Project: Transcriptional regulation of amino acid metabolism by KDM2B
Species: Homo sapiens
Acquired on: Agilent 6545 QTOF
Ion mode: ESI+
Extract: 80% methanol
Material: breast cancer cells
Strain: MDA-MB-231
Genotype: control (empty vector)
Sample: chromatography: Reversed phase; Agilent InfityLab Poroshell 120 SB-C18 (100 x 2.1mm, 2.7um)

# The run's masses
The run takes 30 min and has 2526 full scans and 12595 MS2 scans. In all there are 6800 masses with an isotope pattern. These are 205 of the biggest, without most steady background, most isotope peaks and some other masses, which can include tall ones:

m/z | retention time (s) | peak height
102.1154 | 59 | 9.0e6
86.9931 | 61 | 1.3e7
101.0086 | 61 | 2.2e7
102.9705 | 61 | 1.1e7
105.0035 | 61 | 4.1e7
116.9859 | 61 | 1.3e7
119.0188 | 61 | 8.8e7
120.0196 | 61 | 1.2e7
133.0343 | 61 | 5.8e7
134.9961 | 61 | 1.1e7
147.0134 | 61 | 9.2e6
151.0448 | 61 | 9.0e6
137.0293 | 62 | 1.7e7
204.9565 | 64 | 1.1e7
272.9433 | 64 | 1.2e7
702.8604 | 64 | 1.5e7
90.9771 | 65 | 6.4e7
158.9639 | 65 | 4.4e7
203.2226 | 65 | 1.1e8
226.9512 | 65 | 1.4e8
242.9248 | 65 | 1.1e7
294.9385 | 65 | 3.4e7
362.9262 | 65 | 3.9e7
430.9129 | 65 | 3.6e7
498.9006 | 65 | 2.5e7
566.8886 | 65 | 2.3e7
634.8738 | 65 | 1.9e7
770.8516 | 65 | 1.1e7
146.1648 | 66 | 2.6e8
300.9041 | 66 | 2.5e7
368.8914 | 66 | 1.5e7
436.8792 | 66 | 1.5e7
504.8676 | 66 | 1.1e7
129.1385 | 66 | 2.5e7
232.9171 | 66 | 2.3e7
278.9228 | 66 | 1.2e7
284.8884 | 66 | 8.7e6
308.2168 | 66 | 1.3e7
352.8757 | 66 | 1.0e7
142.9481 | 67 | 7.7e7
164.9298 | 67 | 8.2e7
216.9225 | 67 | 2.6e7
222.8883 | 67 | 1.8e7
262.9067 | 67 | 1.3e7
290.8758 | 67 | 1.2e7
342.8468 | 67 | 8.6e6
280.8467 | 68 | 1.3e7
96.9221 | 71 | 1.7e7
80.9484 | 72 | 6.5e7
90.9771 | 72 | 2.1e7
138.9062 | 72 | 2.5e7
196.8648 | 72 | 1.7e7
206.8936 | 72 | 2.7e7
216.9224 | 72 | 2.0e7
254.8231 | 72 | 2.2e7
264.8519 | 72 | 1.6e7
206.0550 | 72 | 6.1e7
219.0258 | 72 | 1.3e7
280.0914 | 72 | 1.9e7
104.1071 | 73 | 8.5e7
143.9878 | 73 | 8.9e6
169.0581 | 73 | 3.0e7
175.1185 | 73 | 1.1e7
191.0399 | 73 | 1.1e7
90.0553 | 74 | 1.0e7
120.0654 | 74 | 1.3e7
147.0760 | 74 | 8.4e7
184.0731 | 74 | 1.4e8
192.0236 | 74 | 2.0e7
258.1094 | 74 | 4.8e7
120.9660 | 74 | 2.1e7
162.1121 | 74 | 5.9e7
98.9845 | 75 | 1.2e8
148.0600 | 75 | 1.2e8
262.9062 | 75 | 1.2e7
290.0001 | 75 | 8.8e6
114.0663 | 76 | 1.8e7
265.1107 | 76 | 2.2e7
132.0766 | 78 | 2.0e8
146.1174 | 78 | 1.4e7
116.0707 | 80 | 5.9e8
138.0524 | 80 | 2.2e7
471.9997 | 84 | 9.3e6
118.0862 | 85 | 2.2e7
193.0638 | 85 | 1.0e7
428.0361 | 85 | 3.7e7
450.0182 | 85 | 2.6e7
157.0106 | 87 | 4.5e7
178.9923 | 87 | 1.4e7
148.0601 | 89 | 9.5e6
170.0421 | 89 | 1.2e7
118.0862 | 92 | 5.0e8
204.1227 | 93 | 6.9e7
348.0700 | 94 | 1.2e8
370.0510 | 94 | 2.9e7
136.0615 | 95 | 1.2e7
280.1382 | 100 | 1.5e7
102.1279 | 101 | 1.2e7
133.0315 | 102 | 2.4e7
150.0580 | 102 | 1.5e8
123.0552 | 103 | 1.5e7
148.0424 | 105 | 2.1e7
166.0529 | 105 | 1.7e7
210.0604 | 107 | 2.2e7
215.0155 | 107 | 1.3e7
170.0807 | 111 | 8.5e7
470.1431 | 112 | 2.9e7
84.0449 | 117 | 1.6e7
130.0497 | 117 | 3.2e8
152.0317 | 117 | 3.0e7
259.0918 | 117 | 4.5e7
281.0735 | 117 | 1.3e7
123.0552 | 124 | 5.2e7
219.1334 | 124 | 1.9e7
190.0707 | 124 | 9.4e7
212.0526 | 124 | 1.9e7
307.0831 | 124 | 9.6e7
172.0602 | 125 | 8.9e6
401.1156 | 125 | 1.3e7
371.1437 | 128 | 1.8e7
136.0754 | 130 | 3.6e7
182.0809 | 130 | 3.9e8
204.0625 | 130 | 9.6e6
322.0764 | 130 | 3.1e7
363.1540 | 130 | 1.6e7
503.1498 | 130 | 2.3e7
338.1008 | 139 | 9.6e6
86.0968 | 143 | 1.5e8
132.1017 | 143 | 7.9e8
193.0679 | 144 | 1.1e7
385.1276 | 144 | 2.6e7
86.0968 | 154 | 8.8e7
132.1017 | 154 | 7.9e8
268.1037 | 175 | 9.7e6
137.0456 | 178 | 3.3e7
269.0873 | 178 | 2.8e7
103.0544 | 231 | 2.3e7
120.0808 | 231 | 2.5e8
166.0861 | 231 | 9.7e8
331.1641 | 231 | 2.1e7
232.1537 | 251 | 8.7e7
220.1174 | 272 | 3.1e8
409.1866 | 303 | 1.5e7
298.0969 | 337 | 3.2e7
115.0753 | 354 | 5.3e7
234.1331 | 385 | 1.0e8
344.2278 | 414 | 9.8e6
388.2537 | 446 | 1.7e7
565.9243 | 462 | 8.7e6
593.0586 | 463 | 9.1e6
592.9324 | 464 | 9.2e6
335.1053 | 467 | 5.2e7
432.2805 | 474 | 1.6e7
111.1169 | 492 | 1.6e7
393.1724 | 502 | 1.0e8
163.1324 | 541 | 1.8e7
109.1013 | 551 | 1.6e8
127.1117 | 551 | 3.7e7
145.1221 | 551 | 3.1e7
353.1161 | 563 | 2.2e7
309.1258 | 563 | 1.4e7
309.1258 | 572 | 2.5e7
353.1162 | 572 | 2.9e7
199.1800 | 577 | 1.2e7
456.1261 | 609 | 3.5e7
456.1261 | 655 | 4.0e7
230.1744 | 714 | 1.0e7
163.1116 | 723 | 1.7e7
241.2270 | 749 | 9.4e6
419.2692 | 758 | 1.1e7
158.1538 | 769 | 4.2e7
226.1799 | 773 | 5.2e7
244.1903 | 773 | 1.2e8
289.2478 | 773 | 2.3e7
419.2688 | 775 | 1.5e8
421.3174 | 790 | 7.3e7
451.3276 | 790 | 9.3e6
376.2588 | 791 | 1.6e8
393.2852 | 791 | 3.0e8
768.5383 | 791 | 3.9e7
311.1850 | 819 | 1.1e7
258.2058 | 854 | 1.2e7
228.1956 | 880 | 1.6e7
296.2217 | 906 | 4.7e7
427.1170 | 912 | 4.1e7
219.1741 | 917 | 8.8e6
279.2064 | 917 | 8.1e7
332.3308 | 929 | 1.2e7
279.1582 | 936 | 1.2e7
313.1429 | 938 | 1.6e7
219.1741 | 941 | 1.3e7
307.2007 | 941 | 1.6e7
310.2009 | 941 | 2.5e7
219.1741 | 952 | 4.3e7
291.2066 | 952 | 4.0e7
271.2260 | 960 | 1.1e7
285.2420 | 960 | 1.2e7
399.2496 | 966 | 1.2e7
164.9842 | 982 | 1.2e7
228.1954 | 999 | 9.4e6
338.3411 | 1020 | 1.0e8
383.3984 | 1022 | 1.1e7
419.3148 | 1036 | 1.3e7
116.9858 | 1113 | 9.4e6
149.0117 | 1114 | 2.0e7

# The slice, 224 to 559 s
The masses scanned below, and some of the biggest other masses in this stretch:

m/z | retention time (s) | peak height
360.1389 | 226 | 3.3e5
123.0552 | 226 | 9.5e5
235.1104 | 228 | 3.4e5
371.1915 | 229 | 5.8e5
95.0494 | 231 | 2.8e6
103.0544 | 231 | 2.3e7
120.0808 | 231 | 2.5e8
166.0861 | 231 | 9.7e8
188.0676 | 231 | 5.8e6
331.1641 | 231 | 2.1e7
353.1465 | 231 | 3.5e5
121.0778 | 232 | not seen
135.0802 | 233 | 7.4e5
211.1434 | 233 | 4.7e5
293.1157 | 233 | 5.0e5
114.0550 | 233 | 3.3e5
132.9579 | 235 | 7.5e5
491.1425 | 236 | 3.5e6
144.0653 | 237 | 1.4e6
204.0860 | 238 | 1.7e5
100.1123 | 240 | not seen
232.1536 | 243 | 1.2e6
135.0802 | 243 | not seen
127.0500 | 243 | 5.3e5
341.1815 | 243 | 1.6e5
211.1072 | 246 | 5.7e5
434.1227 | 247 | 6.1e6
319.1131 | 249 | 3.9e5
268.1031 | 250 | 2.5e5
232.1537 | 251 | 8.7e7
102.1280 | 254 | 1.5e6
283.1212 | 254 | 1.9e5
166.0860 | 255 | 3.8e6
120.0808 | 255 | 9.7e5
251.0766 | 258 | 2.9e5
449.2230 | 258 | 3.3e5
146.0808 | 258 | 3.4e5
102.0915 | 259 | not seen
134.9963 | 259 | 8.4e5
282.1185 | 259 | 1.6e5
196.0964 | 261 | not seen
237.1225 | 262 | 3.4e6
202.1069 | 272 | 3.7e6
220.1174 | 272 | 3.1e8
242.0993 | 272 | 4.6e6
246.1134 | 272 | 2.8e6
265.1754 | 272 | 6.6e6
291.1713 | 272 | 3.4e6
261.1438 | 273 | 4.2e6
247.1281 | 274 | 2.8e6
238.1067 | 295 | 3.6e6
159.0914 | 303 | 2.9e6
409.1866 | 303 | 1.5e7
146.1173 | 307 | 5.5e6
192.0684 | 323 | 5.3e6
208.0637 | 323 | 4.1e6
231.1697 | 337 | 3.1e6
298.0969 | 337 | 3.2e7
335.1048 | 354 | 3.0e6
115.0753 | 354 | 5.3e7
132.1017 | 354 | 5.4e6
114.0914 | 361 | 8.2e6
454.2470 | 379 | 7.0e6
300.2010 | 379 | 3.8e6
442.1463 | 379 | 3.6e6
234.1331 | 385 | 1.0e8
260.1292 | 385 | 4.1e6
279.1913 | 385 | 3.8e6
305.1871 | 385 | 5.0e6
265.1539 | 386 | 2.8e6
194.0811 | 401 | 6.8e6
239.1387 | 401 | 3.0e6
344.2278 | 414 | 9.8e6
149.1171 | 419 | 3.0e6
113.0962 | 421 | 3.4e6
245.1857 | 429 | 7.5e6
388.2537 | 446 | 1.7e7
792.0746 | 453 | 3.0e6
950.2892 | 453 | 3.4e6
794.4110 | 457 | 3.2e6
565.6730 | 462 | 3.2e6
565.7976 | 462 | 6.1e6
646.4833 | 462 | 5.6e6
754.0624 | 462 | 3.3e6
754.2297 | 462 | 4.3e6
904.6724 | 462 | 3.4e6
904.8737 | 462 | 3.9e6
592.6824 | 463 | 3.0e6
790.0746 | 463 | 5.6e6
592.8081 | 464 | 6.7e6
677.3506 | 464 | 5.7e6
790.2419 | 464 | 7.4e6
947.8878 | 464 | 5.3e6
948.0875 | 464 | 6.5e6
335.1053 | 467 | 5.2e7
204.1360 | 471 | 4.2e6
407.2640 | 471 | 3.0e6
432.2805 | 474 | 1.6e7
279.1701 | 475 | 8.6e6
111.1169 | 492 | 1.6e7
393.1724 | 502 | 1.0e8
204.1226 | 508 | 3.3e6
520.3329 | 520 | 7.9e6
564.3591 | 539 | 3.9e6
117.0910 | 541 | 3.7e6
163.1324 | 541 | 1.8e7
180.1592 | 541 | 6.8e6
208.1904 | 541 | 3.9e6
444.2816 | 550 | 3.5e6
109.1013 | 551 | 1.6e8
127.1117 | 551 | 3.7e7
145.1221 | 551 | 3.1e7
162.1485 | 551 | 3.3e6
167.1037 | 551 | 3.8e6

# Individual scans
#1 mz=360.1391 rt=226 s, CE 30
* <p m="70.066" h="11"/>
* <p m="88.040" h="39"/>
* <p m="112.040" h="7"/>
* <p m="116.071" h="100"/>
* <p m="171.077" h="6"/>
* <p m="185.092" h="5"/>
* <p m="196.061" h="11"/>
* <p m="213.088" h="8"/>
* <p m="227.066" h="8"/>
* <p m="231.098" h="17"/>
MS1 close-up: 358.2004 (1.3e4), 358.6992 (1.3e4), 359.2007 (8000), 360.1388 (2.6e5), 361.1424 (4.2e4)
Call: Ion C14H22N3O8+, likely [M+H]+ of C14H21N3O8; structure open. Estimated probability 1.00.
Assigned peaks:
- 70.066 C4H8N+
- 88.040 C3H6NO2+
- 112.040 C5H6NO2+
- 116.071 C5H10NO2+
- 171.077 C7H11N2O3+ loss of C7H11NO5
- 185.092 C8H13N2O3+ loss of C6H9NO5
- 196.061 C9H10NO4+ loss of C5H12N2O4
- 213.088 C9H13N2O4+ loss of C5H9NO4
- 227.066 C9H11N2O5+ loss of C5H11NO3
- 231.098 C9H15N2O5+ loss of C5H7NO3
Possible structures for C14H21N3O8 [M+H]+ (probability):
- Glu-Asp-Pro, NC(CCC(=O)O)C(=O)NC(CC(=O)O)C(=O)N1CCCC1C(=O)O 7%
- CC(=O)NC(CO)C(=O)NC(CC(=O)O)C(=O)N1CCCC1C(=O)O (in silico) 6%
- something else 87%

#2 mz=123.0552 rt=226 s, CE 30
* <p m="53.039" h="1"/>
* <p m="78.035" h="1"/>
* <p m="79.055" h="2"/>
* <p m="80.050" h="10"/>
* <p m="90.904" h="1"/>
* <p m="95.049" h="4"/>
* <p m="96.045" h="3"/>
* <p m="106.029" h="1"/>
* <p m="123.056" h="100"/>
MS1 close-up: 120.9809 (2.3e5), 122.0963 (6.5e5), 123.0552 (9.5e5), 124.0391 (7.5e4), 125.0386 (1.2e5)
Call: Formula C6H6N2O, ion [M+H]+. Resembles Nicotinamide (NC(=O)c1cccnc1) but not peak for peak; possibly an isomer. (Organoheterocyclic compounds > Pyridines and derivatives).
Assigned peaks:
- 53.039 C4H5+ loss of C2H2N2O
- 78.035 C5H4N+ loss of CH3NO
- 80.050 C5H6N+ loss of HNCO
- 96.045 C5H6NO+ loss of HCN
- 106.029 C6H4NO+ loss of NH3
- 123.056 precursor

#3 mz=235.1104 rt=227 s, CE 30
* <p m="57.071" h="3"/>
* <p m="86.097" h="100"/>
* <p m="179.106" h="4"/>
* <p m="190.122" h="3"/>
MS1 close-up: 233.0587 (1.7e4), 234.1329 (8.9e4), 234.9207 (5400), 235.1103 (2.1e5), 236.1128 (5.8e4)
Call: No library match. No confident formula. Low-mass fragments fit 86.097 C5H12N+. Commonly read as 86.097 (leucine or isoleucine immonium), though other structures fit.

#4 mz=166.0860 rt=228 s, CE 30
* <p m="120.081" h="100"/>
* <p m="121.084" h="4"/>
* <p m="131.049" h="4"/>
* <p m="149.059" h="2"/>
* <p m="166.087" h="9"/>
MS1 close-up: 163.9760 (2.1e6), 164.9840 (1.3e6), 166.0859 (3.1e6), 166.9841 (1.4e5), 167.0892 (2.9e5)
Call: [M+H]+, C9H11NO2, NC(Cc1ccccc1)C(=O)O, Phenylalanine [level 2] Regioisomers cannot be ruled out by MS2. (Carboxylic acids and derivatives).
Assigned peaks:
- 120.081 C8H10N+ loss of CH2O2
- 131.049 C9H7O+ loss of H2O + NH3
- 149.059 C9H9O2+ loss of NH3
- 166.087 precursor

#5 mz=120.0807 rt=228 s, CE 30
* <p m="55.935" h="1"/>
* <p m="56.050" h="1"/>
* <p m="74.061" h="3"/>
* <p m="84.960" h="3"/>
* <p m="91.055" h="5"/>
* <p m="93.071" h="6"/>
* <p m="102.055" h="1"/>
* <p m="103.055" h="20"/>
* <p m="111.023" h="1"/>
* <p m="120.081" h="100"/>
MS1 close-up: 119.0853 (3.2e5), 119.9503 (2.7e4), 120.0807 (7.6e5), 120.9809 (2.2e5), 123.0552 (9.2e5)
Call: Elutes with scan 4, whose fragments include this mass, so it may be a piece formed before the scan. From this scan alone: The ion is C8H10N+. May be an in-source fragment. Estimated probability 1.00.
Assigned peaks:
- 56.050 C3H6N+ loss of C5H4
- 91.055 C7H7+ loss of CH3N
- 93.071 C7H9+ loss of HCN
- 103.055 C8H7+ loss of NH3
- 120.081 precursor

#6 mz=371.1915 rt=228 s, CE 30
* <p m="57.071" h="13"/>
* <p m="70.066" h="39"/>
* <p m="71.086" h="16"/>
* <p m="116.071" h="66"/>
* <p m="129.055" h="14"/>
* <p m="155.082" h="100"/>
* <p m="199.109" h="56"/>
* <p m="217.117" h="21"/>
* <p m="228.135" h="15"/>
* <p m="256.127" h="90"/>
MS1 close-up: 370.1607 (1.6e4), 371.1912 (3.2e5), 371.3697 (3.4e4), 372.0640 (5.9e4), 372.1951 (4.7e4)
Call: Ion C16H27N4O6+, likely [M+H]+ of C16H26N4O6; structure open. Estimated probability 0.98. Class: Polypeptides.
Assigned peaks:
- 57.071 C4H9+
- 70.066 C4H8N+
- 71.086 C5H11+
- 116.071 C5H10NO2+
- 129.055 C6H9O3+
- 155.082 C7H11N2O2+
- 199.109 C9H15N2O3+ loss of C7H12N2O3
- 228.135 C10H18N3O3+ loss of C6H9NO3

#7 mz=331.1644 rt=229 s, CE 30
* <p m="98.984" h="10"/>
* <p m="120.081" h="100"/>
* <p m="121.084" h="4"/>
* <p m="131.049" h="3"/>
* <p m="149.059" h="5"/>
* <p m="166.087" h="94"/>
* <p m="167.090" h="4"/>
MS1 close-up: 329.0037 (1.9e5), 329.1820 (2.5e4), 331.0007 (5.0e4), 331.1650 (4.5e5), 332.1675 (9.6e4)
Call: Elutes with scan 4, and together they fit one molecule, C9H11NO2, as [M+H]+ there and [2M+H]+ here. The ion is then C18H23N2O4+.
Assigned peaks:
- 120.081 C8H10N+
- 166.087 C9H12NO2+ loss of C9H11NO2

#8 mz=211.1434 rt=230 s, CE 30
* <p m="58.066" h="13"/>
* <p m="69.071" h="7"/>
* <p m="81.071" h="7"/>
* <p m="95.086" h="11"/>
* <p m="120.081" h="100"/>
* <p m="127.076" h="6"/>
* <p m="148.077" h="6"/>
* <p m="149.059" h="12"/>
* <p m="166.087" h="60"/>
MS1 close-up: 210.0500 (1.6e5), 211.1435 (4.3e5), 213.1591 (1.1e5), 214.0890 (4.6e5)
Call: The ion is C11H19N2O2+. Estimated probability 1.00.
Assigned peaks:
- 58.066 C3H8N+ loss of C8H11NO2
- 69.071 C5H9+ loss of C6H10N2O2
- 81.071 C6H9+ loss of C5H10N2O2
- 95.086 C7H11+ loss of C4H8N2O2
- 120.081 C8H10N+ loss of C3H9NO2
- 127.076 C7H11O2+ loss of C4H8N2
- 148.077 C9H10NO+
- 166.087 C9H12NO2+ loss of C2H7N

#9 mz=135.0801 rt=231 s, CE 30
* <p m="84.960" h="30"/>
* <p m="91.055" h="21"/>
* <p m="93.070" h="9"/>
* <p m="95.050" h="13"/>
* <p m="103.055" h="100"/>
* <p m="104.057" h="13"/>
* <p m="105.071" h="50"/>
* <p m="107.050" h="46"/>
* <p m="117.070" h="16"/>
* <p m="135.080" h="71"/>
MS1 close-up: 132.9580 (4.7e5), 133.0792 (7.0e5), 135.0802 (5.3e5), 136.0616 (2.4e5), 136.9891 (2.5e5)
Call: The ion is C9H11O+. Estimated probability 1.00.
Assigned peaks:
- 91.055 C7H7+ loss of C2H4O
- 93.070 C7H9+ loss of C2H2O
- 95.050 C6H7O+ loss of C3H4
- 103.055 C8H7+ loss of CH4O
- 105.071 C8H9+ loss of CH2O
- 107.050 C7H7O+ loss of C2H4
- 117.070 C9H9+ loss of H2O
- 135.080 precursor

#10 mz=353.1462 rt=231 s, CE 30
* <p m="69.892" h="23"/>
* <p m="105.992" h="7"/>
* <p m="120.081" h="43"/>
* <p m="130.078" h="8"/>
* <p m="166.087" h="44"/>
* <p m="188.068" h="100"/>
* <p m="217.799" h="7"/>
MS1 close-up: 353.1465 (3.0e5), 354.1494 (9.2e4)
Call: Comes out with scan 4, and the two masses fit one molecule, C9H11NO2, as [M+H]+ there and [2M+Na]+ here. So this ion is probably C18H22N2NaO4+.
Assigned peaks:
- 120.081 C8H10N+
- 166.087 C9H12NO2+ loss of C9H10NNaO2
- 188.068 C9H11NNaO2+ loss of C9H11NO2

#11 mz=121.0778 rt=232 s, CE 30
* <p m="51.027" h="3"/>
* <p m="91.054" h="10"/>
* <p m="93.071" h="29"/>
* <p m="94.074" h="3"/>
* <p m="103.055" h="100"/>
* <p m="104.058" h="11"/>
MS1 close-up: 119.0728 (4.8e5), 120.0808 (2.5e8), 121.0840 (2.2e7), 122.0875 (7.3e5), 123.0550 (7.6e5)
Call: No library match. No confident formula. Low-mass fragments fit 93.071 C7H9+, 91.054 C7H7+.

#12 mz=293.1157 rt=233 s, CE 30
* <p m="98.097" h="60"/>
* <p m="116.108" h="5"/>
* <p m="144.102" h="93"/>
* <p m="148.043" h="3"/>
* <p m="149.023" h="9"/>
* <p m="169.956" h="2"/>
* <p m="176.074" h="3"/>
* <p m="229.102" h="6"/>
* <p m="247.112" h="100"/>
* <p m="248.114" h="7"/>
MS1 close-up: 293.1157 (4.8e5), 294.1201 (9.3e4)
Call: Ion C11H21N2O5S+, likely [M+H]+ of C11H20N2O5S; structure open. Estimated probability 0.95. Class: Carboxylic acids and derivatives.
Assigned peaks:
- 98.097 C6H12N+ loss of C5H9NO5S
- 116.108 C6H14NO+ loss of C5H7NO4S
- 144.102 C7H14NO2+ loss of C4H7NO3S
- 149.023 C8H5O3+
- 229.102 C10H17N2O2S+ loss of CH2O2 + H2O
- 247.112 C10H19N2O3S+ loss of CH2O2

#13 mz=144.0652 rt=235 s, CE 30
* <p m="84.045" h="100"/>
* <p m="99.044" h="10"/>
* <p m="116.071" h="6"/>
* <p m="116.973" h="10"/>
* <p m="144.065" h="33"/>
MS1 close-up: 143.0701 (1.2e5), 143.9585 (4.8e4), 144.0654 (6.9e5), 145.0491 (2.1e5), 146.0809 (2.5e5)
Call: The ion is C6H10NO3+. Estimated probability 1.00.
Assigned peaks:
- 84.045 C4H6NO+ loss of C2H4O2
- 99.044 C5H7O2+ loss of CH3NO
- 116.071 C5H10NO2+ loss of CO
- 144.065 precursor
Possible structures (probability):
- Methyl L-pyroglutamate, COC(=O)C1CCC(O)=N1 as [M+H]+ 6%
- methyl glutamate, COC(=O)C(N)CCC(=O)O as [M+H-H2O]+ 6%
- Glutamic acid gamma methyl ester, COC(=O)CCC(N)C(=O)O as [M+H-H2O]+ 6%
- something else 82%

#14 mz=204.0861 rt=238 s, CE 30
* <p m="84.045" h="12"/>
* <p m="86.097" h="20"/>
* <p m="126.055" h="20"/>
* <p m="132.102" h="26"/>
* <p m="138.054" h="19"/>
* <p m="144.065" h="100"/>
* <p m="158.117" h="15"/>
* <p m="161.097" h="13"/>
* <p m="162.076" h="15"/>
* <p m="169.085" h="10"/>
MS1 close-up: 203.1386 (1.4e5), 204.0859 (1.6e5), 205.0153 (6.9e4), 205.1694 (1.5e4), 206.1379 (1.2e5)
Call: The ion is C8H14NO5+. Estimated probability 1.00.
Assigned peaks:
- 84.045 C4H6NO+ loss of C4H8O4
- 86.097 C5H12N+ loss of C3H2O5
- 126.055 C6H8NO2+ loss of C2H6O3
- 132.102 C6H14NO2+ loss of C2O3
- 144.065 C6H10NO3+ loss of C2H4O2
- 162.076 C6H12NO4+ loss of C2H2O
Possible structures (probability):
- N-Acetyl-D-Mannosamine, CC(=O)NC(C=O)C(O)C(O)C(O)CO as [M+H-H2O]+ 7%
- 2-Acetamidoglucal, CC(=O)NC1=COC(CO)C(O)C1O as [M+H]+ 5%
- C=C(O)NC1C(O)OC(CO)C(O)C1O as [M+H-H2O]+ 4%
- something else 84%

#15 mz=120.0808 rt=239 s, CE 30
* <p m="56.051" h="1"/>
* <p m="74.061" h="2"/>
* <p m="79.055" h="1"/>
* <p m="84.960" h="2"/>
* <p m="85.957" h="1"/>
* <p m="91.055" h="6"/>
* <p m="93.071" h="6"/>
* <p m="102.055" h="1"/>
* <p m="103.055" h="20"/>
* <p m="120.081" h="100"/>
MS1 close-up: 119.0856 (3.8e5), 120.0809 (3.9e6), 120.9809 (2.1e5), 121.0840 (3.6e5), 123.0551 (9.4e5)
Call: Appears at about the same time as scan 4, whose fragments include this mass, so it may be a piece broken off in the ion source. Without that clue: The ion is C8H10N+. Estimated probability 1.00.
Assigned peaks:
- 56.051 C3H6N+ loss of C5H4
- 79.055 C6H7+ loss of C2H3N
- 91.055 C7H7+ loss of CH3N
- 93.071 C7H9+ loss of HCN
- 103.055 C8H7+ loss of NH3
- 120.081 precursor

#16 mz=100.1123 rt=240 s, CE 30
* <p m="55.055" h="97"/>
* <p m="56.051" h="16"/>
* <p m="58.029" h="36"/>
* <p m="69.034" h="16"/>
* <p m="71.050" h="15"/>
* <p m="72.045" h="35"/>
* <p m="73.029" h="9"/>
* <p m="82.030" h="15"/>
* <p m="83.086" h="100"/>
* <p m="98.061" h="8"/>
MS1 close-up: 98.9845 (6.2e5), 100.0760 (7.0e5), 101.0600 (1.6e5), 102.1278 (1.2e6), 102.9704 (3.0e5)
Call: Ion C6H14N+, likely [M+H]+ of C6H13N; structure open. Estimated probability 0.95.
Assigned peaks:
- 55.055 C4H7+ loss of C2H7N
- 56.051 C3H6N+ loss of C3H8
- 83.086 C6H11+ loss of NH3
Possible structures for C6H13N [M+H]+ (probability):
- Cyclohexylamine, NC1CCCCC1 27%
- something else 73%

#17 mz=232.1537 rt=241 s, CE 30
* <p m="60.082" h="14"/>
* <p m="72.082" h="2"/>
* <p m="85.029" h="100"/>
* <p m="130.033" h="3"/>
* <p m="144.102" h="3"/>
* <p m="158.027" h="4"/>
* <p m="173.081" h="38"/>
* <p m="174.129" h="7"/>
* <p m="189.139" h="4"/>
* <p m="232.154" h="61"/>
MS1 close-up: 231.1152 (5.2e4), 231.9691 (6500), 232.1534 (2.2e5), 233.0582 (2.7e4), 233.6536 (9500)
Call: Level 3: CAR 4:0 | C11H21NO4 | [M+H]+.
Assigned peaks:
- 60.082 C3H10N+ loss of C8H12O4
- 85.029 C4H5O2+ loss of C7H17NO2
- 173.081 C8H13O4+ loss of C3H9N
- 232.154 precursor

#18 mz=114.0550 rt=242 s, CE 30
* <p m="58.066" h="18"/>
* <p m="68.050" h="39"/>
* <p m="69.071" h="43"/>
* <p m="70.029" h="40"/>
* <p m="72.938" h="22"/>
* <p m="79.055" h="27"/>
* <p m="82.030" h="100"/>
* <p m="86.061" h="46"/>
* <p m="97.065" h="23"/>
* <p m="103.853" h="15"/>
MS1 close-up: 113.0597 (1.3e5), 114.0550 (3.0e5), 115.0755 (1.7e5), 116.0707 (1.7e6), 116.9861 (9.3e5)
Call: Ion formula probably C5H8NO2+. Estimated probability 0.64.
Assigned peaks:
- 58.066 C3H8N+ loss of C2O2
- 68.050 C4H6N+ loss of CH2O2
- 70.029 C3H4NO+ loss of C2H4O
- 82.030 C4H4NO+ loss of CH4O
- 86.061 C4H8NO+ loss of CO

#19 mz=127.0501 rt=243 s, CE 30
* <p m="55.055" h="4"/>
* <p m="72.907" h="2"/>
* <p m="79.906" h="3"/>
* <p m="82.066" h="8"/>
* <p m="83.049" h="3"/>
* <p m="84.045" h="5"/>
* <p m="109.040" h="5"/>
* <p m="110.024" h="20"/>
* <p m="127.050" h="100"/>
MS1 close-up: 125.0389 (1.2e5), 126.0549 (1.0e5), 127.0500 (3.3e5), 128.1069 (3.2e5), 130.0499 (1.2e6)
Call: Ion C5H7N2O2+, likely [M+H]+ of C5H6N2O2; structure open. Estimated probability 0.97. Class: Diazines.
Assigned peaks:
- 55.055 C4H7+ loss of CN2O2
- 84.045 C4H6NO+ loss of HNCO
- 109.040 C5H5N2O+ loss of H2O
- 110.024 C5H4NO2+ loss of NH3
- 127.050 precursor
Possible structures for C5H6N2O2 [M+H]+ (probability):
- Thymine, Cc1cnc(O)nc1O 37%
- 6-methyl-1H-pyrimidine-2,4-dione, Cc1cc(=O)[nH]c(=O)[nH]1 4%
- 6-hydroxy-5-methyl-1H-pyrazin-2-one, Cc1ncc(=O)[nH]c1O 3%
- something else 56%

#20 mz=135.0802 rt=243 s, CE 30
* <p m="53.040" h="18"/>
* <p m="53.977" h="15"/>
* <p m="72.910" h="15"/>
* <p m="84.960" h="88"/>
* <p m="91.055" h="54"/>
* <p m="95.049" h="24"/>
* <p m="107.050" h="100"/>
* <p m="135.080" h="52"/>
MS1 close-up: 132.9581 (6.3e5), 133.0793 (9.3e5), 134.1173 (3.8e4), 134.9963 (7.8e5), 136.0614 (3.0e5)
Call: The ion is C9H11O+. Estimated probability 1.00.
Assigned peaks:
- 53.040 C4H5+ loss of C5H6O
- 91.055 C7H7+ loss of C2H4O
- 95.049 C6H7O+ loss of C3H4
- 107.050 C7H7O+ loss of C2H4
- 135.080 precursor

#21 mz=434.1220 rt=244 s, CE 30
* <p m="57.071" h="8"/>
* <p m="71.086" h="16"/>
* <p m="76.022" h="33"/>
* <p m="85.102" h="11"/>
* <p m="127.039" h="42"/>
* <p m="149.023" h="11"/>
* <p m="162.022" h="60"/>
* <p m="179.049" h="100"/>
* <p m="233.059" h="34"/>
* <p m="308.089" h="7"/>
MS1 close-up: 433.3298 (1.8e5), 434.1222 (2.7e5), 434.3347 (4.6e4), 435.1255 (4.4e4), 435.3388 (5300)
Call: Ion C16H24N3O9S+, likely [M+H]+ of C16H23N3O9S; structure open. Estimated probability 0.97. Class: Carboxylic acids and derivatives.
Assigned peaks:
- 57.071 C4H9+
- 71.086 C5H11+
- 76.022 C2H6NS+
- 85.102 C6H13+
- 127.039 C6H7O3+
- 149.023 C8H5O3+
- 308.089 C13H14N3O6+

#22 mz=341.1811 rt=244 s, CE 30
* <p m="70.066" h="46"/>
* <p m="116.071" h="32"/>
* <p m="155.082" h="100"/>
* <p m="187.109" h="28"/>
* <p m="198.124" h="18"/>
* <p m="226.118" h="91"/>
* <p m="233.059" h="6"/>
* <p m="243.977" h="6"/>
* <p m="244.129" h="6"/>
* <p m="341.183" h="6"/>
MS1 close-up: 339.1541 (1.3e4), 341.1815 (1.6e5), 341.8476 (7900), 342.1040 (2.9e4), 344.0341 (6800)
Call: Ion C15H25N4O5+, likely [M+H]+ of C15H24N4O5; structure open. Estimated probability 0.99. Class: Polypeptides.
Assigned peaks:
- 70.066 C4H8N+
- 116.071 C5H10NO2+
- 155.082 C7H11N2O2+ loss of C8H14N2O3
- 187.109 C8H15N2O3+ loss of C7H10N2O2
- 198.124 C9H16N3O2+ loss of C6H9NO3
- 244.129 C10H18N3O4+ loss of C5H7NO
- 341.183 precursor
Possible structures for C15H24N4O5 [M+H]+ (probability):
- CC(NC(=O)C1CCCN1C(=O)CN)C(=O)N1CCCC1C(=O)O (in silico) 7%
- CC(NC(=O)CNC(=O)C1CCCN1)C(=O)N1CCCC1C(=O)O (in silico) 6%
- something else 87%

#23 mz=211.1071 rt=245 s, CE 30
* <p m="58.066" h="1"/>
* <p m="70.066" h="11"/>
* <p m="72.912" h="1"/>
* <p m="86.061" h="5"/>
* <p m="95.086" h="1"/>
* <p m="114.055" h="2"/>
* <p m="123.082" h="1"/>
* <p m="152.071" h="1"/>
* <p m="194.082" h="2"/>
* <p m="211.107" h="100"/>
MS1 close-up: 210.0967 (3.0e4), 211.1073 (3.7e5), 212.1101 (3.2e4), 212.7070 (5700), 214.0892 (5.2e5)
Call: Ion C10H15N2O3+, likely [M+H]+ of C10H14N2O3; structure open. Estimated probability 0.87. Class: Carboxylic acids and derivatives.
Assigned peaks:
- 58.066 C3H8N+ loss of C7H7NO3
- 70.066 C4H8N+ loss of C6H7NO3
- 86.061 C4H8NO+ loss of C6H7NO2
- 95.086 C7H11+ loss of C3H4N2O3
- 114.055 C5H8NO2+ loss of C5H7NO
- 123.082 C8H11O+ loss of C2H4N2O2
- 152.071 C8H10NO2+ loss of C2H5NO
- 194.082 C10H12NO3+ loss of NH3
- 211.107 precursor
Possible structures for C10H14N2O3 [M+H]+ (probability):
- Cyclic-Pro-hyp, O=C1C2CC(O)CN2C(=O)C2CCCN12 34%
- something else 66%

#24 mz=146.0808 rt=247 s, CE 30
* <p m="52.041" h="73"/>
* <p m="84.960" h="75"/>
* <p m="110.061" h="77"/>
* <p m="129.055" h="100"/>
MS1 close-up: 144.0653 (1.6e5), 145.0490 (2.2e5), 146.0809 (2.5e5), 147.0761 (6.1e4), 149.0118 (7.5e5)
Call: The ion is C6H12NO3+. Estimated probability 0.98.
Assigned peaks:
- 110.061 C6H8NO+ loss of 2 H2O
- 129.055 C6H9O3+ loss of NH3

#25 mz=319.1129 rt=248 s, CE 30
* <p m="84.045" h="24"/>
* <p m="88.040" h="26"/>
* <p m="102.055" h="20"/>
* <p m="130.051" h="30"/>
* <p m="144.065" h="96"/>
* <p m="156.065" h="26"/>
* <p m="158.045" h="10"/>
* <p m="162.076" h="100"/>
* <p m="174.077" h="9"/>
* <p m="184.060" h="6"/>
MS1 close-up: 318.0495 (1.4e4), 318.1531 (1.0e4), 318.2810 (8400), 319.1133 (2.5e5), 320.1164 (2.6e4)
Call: Ion C12H19N2O8+, likely [M+H]+ of C12H18N2O8; structure open. Estimated probability 0.99. Class: Carboxylic acids and derivatives.
Assigned peaks:
- 84.045 C4H6NO+
- 88.040 C3H6NO2+
- 102.055 C4H8NO2+
- 130.051 C5H8NO3+ loss of C7H11NO5
- 144.065 C6H10NO3+ loss of C6H9NO5
- 158.045 C6H8NO4+ loss of C6H11NO4
- 162.076 C6H12NO4+ loss of C6H7NO4
- 174.077 C7H12NO4+ loss of C5H7NO4
- 184.060 C8H10NO4+ loss of C4H9NO4
Possible structures for C12H18N2O8 [M+H]+ (probability):
- COC(=O)C(CCC(=O)O)NC(=O)C(CC(=O)O)NC(C)=O (in silico) 11%
- CC(=O)NC(CC(=O)O)C(=O)NC(CCC(=O)O)CC(=O)O 3%
- something else 86%

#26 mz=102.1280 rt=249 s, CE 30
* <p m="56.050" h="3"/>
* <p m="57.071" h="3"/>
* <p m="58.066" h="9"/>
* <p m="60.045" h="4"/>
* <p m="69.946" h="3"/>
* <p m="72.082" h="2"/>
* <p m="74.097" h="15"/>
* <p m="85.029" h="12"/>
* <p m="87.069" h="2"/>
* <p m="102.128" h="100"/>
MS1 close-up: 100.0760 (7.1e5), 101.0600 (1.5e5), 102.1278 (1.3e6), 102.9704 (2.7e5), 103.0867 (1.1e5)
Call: Ion C6H16N+, likely [M+H]+ of C6H15N; structure open. Estimated probability 0.98. Class: Organonitrogen compounds.
Assigned peaks:
- 57.071 C4H9+ loss of C2H7N
- 58.066 C3H8N+ loss of C3H8
- 72.082 C4H10N+ loss of C2H6
- 74.097 C4H12N+ loss of C2H4
- 102.128 precursor
Possible structures for C6H15N [M+H]+ (probability):
- Triethylamine, CCN(CC)CC 52%
- hexylamine, CCCCCCN 5%
- something else 43%

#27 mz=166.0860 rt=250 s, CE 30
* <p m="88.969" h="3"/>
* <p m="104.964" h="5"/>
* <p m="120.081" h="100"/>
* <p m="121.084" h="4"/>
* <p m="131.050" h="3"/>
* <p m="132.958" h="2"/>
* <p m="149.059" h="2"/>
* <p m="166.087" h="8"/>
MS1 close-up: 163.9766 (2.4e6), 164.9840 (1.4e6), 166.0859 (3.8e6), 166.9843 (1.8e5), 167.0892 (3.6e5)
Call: The ion is C9H12NO2+. Estimated probability 1.00. Class: Carboxylic acids and derivatives. May be an in-source fragment.
Assigned peaks:
- 120.081 C8H10N+ loss of CH2O2
- 166.087 precursor

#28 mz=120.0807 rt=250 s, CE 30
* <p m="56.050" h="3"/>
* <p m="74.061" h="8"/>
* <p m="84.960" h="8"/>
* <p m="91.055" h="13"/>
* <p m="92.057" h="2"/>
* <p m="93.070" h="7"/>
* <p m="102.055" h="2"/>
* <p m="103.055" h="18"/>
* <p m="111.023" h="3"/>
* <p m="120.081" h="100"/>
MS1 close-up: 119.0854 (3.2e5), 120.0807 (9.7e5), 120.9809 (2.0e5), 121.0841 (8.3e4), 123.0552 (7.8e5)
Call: The ion is C8H10N+. May be an in-source fragment. Estimated probability 1.00.
Assigned peaks:
- 56.050 C3H6N+ loss of C5H4
- 91.055 C7H7+ loss of CH3N
- 93.070 C7H9+ loss of HCN
- 103.055 C8H7+ loss of NH3
- 120.081 precursor

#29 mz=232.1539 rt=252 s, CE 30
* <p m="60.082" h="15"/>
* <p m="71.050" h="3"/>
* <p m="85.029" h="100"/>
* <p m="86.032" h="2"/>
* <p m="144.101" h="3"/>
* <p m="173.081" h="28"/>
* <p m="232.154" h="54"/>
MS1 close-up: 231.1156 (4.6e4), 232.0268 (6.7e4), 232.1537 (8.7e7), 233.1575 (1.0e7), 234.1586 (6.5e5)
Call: Lipid CAR 4:0 (C11H21NO4, [M+H]+), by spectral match. (acylcarnitine).
Assigned peaks:
- 60.082 C3H10N+ loss of C8H12O4
- 71.050 C4H7O+ loss of C7H15NO3
- 85.029 C4H5O2+ loss of C7H17NO2
- 144.101 C7H14NO2+ loss of C4H8O2
- 173.081 C8H13O4+ loss of C3H9N
- 232.154 precursor

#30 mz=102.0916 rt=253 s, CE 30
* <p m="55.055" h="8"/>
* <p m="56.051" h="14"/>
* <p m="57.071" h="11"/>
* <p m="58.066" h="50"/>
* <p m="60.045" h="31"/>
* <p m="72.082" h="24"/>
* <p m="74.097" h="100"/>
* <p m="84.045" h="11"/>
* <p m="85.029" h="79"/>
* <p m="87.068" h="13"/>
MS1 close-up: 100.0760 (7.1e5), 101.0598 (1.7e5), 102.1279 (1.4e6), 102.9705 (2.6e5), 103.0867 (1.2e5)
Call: The ion is C5H12NO+. Estimated probability 0.93.
Assigned peaks:
- 55.055 C4H7+ loss of CH5NO
- 56.051 C3H6N+ loss of C2H6O
- 57.071 C4H9+ loss of CH3NO
- 58.066 C3H8N+ loss of C2H4O
- 60.045 C2H6NO+ loss of C3H6
- 72.082 C4H10N+ loss of CH2O
- 74.097 C4H12N+ loss of CO

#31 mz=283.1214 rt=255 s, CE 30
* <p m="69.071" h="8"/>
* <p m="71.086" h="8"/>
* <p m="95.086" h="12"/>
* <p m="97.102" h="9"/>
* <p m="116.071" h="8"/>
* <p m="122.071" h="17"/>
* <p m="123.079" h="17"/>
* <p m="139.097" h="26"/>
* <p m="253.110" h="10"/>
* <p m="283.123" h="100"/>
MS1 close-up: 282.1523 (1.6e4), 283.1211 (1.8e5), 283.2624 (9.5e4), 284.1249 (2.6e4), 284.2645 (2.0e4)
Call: Ion C11H16N5O4+, likely [M+H]+ of C11H15N5O4; structure open. What was isolated is the M+1 isotope of that ion. Estimated probability 0.74.

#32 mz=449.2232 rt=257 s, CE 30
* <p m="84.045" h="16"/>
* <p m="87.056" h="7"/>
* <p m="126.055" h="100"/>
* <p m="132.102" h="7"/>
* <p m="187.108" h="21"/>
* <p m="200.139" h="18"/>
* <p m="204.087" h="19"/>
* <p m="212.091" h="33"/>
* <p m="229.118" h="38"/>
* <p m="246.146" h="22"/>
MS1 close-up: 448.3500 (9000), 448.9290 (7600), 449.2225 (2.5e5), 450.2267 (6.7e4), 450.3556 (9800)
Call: Ion C18H33N4O9+, likely [M+H]+ of C18H32N4O9; structure open. Estimated probability 0.99.
Assigned peaks:
- 84.045 C4H6NO+
- 87.056 C3H7N2O+
- 126.055 C6H8NO2+
- 132.102 C6H14NO2+
- 187.108 C8H15N2O3+
- 204.087 C8H14NO5+
- 212.091 C8H12N4O3+•
- 246.146 C10H20N3O4+
Possible structures for C18H32N4O9 [M+H]+ (probability):
- CC(=O)NC1C(NC(=O)CC(N)C(=O)NC(CC(C)C)C(=O)O)OC(CO)C(O)C1O (in silico) 10%
- CCC(C)C(NC(=O)C(N)CC(=O)NC1OC(CO)C(O)C(O)C1NC(C)=O)C(=O)O (in silico) 3%
- something else 87%

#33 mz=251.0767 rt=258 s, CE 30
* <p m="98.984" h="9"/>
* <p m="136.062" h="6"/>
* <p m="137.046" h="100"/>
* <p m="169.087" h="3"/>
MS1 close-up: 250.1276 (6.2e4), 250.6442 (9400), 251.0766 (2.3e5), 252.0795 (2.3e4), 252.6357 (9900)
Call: The ion is C10H11N4O4+. Estimated probability 0.98.
Assigned peaks:
- 137.046 C5H5N4O+ loss of C5H6O3

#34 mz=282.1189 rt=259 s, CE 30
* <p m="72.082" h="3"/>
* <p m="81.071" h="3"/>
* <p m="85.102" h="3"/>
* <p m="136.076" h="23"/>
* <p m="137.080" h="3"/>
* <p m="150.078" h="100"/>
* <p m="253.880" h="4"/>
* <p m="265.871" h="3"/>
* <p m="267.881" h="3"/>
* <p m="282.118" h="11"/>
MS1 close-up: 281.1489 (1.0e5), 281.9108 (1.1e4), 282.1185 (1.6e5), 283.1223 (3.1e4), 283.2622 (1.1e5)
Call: The ion is C11H16N5O4+. Estimated probability 1.00. Class: Purine nucleosides.
Assigned peaks:
- 136.076 C8H10NO+ loss of C3H6N4O3
- 150.078 C6H8N5+ loss of C5H8O4
- 282.118 precursor

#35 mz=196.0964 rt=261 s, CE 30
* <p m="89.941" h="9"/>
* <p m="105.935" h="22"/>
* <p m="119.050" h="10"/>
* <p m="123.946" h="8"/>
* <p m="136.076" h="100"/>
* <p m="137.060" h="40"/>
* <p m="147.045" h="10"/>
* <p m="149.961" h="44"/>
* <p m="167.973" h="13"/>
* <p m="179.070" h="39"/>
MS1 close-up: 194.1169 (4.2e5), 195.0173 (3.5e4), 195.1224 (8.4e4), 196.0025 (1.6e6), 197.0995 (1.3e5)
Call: Ion C10H14NO3+, likely [M+H]+ of C10H13NO3; structure open. Estimated probability 0.99.
Assigned peaks:
- 119.050 C8H7O+ loss of C2H7NO2
- 136.076 C8H10NO+ loss of C2H4O2
- 137.060 C8H9O2+ loss of C2H5NO
- 147.045 C9H7O2+
Possible structures for C10H13NO3 [M+H]+ (probability):
- Tyrosine methyl ester, COC(=O)C(N)Cc1ccc(O)cc1 26%
- something else 74%

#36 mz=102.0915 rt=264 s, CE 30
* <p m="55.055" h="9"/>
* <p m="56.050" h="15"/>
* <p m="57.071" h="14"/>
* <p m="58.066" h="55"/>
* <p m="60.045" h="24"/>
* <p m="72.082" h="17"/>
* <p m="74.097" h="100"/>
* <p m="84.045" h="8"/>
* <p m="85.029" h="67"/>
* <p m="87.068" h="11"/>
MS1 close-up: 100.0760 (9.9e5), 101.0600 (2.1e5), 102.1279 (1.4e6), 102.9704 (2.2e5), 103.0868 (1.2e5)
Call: The ion is C5H12NO+. Estimated probability 0.93.
Assigned peaks:
- 55.055 C4H7+ loss of CH5NO
- 56.050 C3H6N+ loss of C2H6O
- 57.071 C4H9+ loss of CH3NO
- 58.066 C3H8N+ loss of C2H4O
- 60.045 C2H6NO+ loss of C3H6
- 72.082 C4H10N+ loss of CH2O
- 74.097 C4H12N+ loss of CO

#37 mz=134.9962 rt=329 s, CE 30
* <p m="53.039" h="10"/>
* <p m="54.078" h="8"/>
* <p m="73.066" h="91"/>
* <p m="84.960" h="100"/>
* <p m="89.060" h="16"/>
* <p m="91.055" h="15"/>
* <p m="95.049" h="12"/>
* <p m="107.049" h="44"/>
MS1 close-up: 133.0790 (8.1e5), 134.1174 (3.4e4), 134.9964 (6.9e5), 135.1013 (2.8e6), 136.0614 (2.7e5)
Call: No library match. No confident formula. The spectrum may be mixed.

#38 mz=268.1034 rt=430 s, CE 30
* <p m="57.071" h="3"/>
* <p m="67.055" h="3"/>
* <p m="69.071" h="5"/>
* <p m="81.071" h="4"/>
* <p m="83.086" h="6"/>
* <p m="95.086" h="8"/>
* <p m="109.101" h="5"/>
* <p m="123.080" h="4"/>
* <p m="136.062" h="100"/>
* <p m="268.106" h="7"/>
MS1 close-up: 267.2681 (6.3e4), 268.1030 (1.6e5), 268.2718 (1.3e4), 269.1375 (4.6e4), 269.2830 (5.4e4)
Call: [M+H]+ of C10H13N5O4; probably Adenosine, Nc1ncnc2c1ncn2C1OC(CO)C(O)C1O or a near isomer. Estimated probability 0.79. Class: Purine nucleosides.
Assigned peaks:
- 69.071 C5H9+ loss of C5H5N5O4
- 83.086 C6H11+ loss of C4H3N5O4
- 95.086 C7H11+ loss of C3H3N5O4
- 136.062 C5H6N5+ loss of C5H8O4
- 268.106 precursor
Possible structures for C10H13N5O4 [M+H]+ (probability):
- Adenosine, Nc1ncnc2c1ncn2C1OC(CO)C(O)C1O 40%
- something else 60%

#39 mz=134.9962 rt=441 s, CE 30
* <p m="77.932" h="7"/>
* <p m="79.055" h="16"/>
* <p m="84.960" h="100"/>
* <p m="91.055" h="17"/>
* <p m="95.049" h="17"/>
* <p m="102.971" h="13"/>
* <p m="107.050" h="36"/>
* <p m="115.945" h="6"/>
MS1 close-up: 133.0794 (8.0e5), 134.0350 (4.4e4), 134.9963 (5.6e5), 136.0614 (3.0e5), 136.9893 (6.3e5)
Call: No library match. No confident formula. Mass differences fit CH4O to 102.971.

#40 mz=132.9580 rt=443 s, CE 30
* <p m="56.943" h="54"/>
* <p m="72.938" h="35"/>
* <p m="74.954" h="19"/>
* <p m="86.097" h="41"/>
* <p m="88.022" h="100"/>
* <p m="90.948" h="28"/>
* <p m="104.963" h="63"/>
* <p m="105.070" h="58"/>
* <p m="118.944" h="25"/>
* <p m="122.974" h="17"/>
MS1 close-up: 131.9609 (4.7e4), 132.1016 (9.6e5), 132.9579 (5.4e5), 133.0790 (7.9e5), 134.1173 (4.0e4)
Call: Likely inorganic or metal-containing ion. Estimated probability 0.80. The spectrum may be mixed.

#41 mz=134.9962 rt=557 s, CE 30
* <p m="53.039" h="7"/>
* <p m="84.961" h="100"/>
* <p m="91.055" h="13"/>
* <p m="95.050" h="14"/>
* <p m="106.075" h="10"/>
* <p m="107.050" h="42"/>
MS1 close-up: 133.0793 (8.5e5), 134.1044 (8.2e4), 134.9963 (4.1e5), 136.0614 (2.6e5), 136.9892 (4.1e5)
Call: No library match. No confident formula.

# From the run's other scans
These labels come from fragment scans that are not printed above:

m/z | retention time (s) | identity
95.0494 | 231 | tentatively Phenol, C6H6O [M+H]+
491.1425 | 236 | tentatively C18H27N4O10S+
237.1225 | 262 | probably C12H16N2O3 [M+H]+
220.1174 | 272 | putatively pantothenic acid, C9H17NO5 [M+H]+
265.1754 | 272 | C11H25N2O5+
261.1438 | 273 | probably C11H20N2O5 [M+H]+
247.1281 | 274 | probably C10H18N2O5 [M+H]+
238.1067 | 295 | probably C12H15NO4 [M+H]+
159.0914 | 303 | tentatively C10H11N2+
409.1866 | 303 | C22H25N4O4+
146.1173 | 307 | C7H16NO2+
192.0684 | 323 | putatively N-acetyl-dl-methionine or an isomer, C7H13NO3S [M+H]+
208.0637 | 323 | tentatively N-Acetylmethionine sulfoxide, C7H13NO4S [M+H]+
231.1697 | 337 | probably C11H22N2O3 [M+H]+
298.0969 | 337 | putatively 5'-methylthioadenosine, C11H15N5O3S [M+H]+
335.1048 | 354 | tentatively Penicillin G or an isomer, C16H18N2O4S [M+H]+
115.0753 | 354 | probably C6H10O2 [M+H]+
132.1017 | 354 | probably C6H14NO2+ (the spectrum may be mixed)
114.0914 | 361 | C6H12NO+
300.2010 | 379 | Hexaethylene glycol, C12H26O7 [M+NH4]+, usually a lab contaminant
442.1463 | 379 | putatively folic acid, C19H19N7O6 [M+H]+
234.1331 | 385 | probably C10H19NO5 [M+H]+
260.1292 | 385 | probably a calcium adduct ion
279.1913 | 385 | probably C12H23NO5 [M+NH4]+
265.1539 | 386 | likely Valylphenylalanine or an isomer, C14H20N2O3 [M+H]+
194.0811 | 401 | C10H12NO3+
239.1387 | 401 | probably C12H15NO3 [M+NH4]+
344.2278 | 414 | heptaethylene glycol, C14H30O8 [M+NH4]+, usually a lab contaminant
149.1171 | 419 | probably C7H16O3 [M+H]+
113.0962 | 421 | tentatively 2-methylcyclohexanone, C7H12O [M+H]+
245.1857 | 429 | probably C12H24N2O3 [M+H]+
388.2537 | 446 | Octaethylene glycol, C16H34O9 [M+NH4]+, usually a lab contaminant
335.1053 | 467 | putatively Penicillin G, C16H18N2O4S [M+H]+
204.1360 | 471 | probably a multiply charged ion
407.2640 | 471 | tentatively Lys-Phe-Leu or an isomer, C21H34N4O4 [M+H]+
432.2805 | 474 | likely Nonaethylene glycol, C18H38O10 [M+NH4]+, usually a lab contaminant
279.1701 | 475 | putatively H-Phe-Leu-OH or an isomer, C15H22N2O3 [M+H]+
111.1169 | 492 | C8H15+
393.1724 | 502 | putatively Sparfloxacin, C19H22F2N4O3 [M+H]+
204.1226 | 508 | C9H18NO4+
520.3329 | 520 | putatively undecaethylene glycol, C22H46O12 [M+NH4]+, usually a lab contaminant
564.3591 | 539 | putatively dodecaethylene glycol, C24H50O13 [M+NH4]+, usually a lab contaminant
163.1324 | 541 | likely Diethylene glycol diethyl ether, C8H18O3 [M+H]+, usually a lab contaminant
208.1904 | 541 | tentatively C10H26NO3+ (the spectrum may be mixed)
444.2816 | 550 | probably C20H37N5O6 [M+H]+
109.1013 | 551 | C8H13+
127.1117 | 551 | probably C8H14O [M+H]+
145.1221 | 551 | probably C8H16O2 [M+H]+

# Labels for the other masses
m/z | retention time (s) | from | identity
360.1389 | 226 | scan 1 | probably C14H21N3O8 [M+H]+
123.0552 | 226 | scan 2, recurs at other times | tentatively Nicotinamide or an isomer, C6H6N2O [M+H]+ (perhaps background, or a peak's tail)
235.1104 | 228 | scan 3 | no label
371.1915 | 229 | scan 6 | probably C16H26N4O6 [M+H]+
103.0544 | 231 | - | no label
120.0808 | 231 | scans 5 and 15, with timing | C8H10N+, probably an in-source fragment of the molecule that gives 166.0861 (putatively Phenylalanine)
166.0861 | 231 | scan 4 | putatively Phenylalanine, C9H11NO2 [M+H]+
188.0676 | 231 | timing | probably [M+Na]+ of the molecule that gives 166.0861 (putatively Phenylalanine)
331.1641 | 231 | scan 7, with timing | probably [2M+H]+ of the molecule that gives 166.0861 (putatively Phenylalanine)
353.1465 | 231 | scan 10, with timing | probably [2M+Na]+ of the molecule that gives 166.0861 (putatively Phenylalanine)
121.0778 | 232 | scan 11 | no label
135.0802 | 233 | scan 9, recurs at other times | C9H11O+ (perhaps background, or a peak's tail)
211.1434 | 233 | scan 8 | C11H19N2O2+
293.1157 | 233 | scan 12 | probably C11H20N2O5S [M+H]+
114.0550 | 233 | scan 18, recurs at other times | tentatively C5H8NO2+ (perhaps background, or a peak's tail)
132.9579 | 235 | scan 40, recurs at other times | probably an inorganic or metal-containing ion (perhaps background, or a peak's tail)
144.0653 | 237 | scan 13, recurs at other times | C6H10NO3+ (perhaps background, or a peak's tail)
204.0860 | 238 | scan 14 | C8H14NO5+
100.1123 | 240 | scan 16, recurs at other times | probably C6H13N [M+H]+ (not in the survey scan, so doubtful) (perhaps background, or a peak's tail)
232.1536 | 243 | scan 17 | CAR 4:0, C11H21NO4 [M+H]+
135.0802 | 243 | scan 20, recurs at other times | C9H11O+ (not in the survey scan, so doubtful) (perhaps background, or a peak's tail)
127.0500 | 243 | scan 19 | probably C5H6N2O2 [M+H]+
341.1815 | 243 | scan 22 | probably C15H24N4O5 [M+H]+
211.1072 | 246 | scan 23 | probably C10H14N2O3 [M+H]+
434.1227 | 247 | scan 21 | probably C16H23N3O9S [M+H]+
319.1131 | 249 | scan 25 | probably C12H18N2O8 [M+H]+
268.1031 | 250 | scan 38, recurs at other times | likely Adenosine or an isomer, C10H13N5O4 [M+H]+ (perhaps background, or a peak's tail)
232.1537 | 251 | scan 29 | putatively CAR 4:0, C11H21NO4 [M+H]+
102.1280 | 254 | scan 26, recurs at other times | probably C6H15N [M+H]+ (perhaps background, or a peak's tail)
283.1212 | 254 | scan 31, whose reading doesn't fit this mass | no label
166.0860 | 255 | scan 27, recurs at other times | C9H12NO2+ (perhaps background, or a peak's tail)
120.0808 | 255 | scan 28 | C8H10N+
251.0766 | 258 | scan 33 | C10H11N4O4+
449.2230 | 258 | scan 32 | probably C18H32N4O9 [M+H]+
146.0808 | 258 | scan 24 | C6H12NO3+
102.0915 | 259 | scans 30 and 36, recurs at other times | C5H12NO+ (not in the survey scan, so doubtful) (perhaps background, or a peak's tail)
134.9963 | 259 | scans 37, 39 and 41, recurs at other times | no label (perhaps background, or a peak's tail)
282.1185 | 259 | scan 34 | C11H16N5O4+
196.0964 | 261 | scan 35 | probably C10H13NO3 [M+H]+ (not in the survey scan, so doubtful)
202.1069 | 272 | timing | probably [M+H-H2O]+ of the molecule that gives 220.1174 (putatively pantothenic acid)
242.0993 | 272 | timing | probably [M+Na]+ of the molecule that gives 220.1174 (putatively pantothenic acid)
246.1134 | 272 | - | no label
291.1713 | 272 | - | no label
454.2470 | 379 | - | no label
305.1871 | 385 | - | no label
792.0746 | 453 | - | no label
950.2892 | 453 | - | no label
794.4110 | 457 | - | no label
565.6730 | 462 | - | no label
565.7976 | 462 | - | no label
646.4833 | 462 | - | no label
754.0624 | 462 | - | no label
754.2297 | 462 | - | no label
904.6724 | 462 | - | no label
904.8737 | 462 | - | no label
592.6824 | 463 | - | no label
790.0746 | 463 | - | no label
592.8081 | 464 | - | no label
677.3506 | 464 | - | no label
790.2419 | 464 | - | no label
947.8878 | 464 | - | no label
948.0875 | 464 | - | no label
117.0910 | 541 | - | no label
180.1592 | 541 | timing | probably [M+NH4]+ of the molecule that gives 163.1324 (likely Diethylene glycol diethyl ether), usually a lab contaminant
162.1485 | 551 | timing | probably [M+NH4]+ of the molecule that gives 145.1221 (C8H16O2)
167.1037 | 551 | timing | probably [M+Na]+ of the molecule that gives 145.1221 (C8H16O2)

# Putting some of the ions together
- At 231 s, 5 masses probably come from one molecule, putatively Phenylalanine (C9H11NO2): 166.0861 [M+H]+, 188.0676 [M+Na]+, 331.1641 [2M+H]+, 353.1465 [2M+Na]+ and 120.0808 fragment.
- At 272 s, 3 masses probably come from one molecule, putatively pantothenic acid (C9H17NO5): 220.1174 [M+H]+, 242.0993 [M+Na]+ and 202.1069 [M+H-H2O]+.
- At 541 s, 2 masses probably come from one molecule, likely Diethylene glycol diethyl ether (C8H18O3), usually a lab contaminant: 163.1324 [M+H]+ and 180.1592 [M+NH4]+.
- At 551 s, 3 masses probably come from one molecule, C8H16O2: 145.1221 [M+H]+, 167.1037 [M+Na]+ and 162.1485 [M+NH4]+.